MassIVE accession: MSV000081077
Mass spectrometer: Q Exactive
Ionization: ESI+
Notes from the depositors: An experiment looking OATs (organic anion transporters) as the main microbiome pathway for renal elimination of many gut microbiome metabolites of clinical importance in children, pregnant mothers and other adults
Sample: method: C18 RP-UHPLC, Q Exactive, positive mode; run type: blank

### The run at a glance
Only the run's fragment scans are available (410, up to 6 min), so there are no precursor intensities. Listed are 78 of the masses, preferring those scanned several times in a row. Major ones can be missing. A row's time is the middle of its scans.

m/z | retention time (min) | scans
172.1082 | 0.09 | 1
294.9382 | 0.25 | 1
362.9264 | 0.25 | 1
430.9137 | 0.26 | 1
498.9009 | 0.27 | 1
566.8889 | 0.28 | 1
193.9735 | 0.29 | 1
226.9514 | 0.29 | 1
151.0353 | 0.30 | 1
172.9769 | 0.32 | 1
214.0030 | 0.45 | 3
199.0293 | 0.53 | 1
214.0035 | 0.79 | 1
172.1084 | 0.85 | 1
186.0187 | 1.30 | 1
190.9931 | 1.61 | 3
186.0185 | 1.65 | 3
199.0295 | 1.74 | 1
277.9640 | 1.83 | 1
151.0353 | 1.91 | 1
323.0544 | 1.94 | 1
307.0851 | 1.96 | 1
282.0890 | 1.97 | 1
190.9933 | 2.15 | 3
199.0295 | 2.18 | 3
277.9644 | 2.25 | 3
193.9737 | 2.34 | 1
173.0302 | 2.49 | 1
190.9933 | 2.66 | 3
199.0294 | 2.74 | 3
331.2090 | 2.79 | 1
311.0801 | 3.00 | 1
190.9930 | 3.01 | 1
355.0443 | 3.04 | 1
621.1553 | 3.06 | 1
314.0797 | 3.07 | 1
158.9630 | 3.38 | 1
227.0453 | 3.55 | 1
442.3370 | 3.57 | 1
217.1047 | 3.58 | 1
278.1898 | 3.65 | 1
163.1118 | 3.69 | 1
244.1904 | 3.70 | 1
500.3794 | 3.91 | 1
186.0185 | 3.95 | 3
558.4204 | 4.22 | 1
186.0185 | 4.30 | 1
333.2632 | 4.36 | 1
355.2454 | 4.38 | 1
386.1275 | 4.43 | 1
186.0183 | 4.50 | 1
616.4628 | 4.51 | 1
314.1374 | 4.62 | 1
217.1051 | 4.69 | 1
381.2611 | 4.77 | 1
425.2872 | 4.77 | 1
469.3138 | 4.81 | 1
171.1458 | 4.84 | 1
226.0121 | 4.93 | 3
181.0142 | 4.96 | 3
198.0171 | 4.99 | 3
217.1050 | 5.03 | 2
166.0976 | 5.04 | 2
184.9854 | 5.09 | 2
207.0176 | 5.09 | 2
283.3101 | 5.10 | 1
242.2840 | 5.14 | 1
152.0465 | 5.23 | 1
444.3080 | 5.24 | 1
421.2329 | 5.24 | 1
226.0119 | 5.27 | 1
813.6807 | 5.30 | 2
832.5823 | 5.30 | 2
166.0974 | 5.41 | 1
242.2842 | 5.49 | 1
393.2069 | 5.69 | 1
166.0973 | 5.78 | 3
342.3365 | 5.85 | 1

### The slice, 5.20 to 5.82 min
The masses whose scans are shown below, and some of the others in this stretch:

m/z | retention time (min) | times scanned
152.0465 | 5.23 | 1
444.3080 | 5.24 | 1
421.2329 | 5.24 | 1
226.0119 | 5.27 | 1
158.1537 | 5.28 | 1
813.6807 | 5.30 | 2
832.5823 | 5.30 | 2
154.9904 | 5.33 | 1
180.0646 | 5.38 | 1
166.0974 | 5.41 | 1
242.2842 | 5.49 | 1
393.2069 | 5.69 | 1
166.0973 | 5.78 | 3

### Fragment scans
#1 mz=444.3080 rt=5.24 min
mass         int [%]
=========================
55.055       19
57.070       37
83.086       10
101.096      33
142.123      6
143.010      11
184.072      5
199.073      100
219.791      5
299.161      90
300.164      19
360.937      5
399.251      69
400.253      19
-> Likely formula C20H43O7P ([M+NH4]+, ion C20H47NO7P+). Confidence 0.86.
Assigned peaks:
- 55.055 C4H7+
- 57.070 C4H9+
- 83.086 C6H11+
- 101.096 C6H13O+
- 143.010 C2H8O5P+
- 199.073 C6H16O5P+
- 299.161 C12H28O6P+
- 399.251 C18H40O7P+ (C2H7N lost)

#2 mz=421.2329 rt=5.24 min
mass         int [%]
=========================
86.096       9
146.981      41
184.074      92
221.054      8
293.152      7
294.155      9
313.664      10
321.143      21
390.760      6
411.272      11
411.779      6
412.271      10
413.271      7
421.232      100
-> Candidate ion formulas, none certain: C18H39NaO7P+, score 0.44.

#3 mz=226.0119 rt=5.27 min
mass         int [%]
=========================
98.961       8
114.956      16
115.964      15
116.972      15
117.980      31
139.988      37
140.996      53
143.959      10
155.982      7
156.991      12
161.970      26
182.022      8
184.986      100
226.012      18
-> Reads as inorganic or metal-containing ion. Confidence 0.80.

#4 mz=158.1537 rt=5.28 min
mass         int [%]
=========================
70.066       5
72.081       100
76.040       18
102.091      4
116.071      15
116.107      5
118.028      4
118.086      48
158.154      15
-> Likely formula C9H19NO ([M+H]+, ion C9H20NO+). Confidence 0.72.
Assigned peaks:
- 70.066 C4H8N+ (C5H12O lost)
- 72.081 C4H10N+ (C5H10O lost)
- 116.107 C6H14NO+ (C3H6 lost)
- 158.154 precursor

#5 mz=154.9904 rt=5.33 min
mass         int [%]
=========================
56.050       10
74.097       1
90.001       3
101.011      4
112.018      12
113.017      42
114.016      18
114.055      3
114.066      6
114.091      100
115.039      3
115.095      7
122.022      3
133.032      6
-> Not annotated.

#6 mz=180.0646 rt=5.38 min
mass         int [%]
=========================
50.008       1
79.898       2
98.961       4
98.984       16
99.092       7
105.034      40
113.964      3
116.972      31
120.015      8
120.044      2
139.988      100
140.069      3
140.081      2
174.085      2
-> Composition C9H10NO3+; not identified further. Some main peaks are unassigned, so the spectrum may be mixed.

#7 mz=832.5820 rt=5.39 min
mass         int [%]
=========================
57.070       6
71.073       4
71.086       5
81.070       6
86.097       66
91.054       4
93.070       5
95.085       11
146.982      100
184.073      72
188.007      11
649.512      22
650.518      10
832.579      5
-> Likely formula C46H84NO8P ([M+Na]+, ion C46H84NNaO8P+). Confidence 0.82. Class: Glycerophospholipids.
Assigned peaks:
- 57.070 C4H9+
- 71.086 C5H11+
- 81.070 C6H9+
- 86.097 C5H12N+
- 91.054 C7H7+
- 93.070 C7H9+
- 95.085 C7H11+
- 146.982 C2H5NaO4P+
- 832.579 precursor

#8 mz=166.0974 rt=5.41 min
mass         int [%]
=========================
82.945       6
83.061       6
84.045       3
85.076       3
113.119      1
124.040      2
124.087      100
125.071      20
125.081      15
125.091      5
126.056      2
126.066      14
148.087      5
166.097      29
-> Likely formula C8H11N3O ([M+H]+, ion C8H12N3O+). Confidence 0.87.
Candidates for C8H11N3O [M+H]+, with the chance of each:
- N-(2,5-dimethylpyrimidin-4-yl)acetamide, CC(=O)Nc1nc(C)ncc1C (in silico): 9%
- CC(=O)Nc1cnc(C)nc1C (in silico): 4%
- CC(=O)Nc1nc(C)cnc1C (in silico): 4%
- none of these: 83%
Assigned peaks:
- 83.061 C4H7N2+ (C4H5NO lost)
- 124.087 C6H10N3+ (C2H2O lost)
- 125.071 C6H9N2O+ (C2H3N lost)
- 126.066 C5H8N3O+ (C3H4 lost)
- 148.087 C8H10N3+ (H2O lost)
- 166.097 precursor

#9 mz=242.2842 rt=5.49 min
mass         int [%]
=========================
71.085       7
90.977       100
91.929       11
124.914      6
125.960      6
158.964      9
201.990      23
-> Tentative composition C16H36N+. Some main peaks are unassigned, so the spectrum may be mixed.

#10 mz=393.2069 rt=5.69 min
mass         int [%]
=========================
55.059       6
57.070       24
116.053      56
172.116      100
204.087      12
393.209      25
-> Likely formula C18H36N2OS3 ([M+H]+, ion C18H37N2OS3+). Confidence 0.87.
Candidates for C18H36N2OS3 [M+H]+, with the chance of each:
- CCCCN(CCCC)C(=O)SSC(=S)N(CCCC)CCCC (in silico): 16%
- CCCCN(CCCC)C(=S)S(=O)C(=S)N(CCCC)CCCC (in silico): 3%
- none of these: 81%
Assigned peaks:
- 57.070 C4H9+
- 116.053 C5H10NS+
- 172.116 C9H18NS+
- 204.087 C9H18NS2+
- 393.209 precursor

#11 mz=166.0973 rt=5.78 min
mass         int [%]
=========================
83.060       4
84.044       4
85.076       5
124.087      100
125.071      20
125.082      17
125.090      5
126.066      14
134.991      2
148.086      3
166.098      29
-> Likely formula C8H11N3O ([M+H]+, ion C8H12N3O+). Confidence 0.88.
Candidates for C8H11N3O [M+H]+, with the chance of each:
- N-(2,5-dimethylpyrimidin-4-yl)acetamide, CC(=O)Nc1nc(C)ncc1C (in silico): 9%
- CC(=O)Nc1cnc(C)nc1C (in silico): 4%
- CC(=O)Nc1nc(C)cnc1C (in silico): 4%
- none of these: 83%
Assigned peaks:
- 85.076 C4H9N2+ (C4H3NO lost)
- 124.087 C6H10N3+ (C2H2O lost)
- 125.071 C6H9N2O+ (C2H3N lost)
- 126.066 C5H8N3O+ (C3H4 lost)
- 166.098 precursor

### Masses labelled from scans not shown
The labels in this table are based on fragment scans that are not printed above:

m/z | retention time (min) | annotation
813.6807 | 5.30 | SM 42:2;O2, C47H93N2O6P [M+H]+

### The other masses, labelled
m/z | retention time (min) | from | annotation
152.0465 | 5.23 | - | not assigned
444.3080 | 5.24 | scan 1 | probably C20H43O7P [M+NH4]+
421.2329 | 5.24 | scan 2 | not assigned
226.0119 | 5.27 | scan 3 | probably an inorganic or metal-containing ion
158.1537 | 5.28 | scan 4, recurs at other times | probably C9H19NO [M+H]+ (perhaps background, or a peak's tail)
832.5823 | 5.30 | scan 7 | probably C46H84NO8P [M+Na]+
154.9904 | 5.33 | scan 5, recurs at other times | not assigned (perhaps background, or a peak's tail)
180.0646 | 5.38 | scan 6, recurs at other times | probably C9H10NO3+ (the spectrum may be mixed) (perhaps background, or a peak's tail)
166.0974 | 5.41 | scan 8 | probably C8H11N3O [M+H]+
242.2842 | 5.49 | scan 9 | tentatively C16H36N+ (the spectrum may be mixed)
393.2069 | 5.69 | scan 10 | probably C18H36N2OS3 [M+H]+
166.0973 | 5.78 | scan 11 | probably C8H11N3O [M+H]+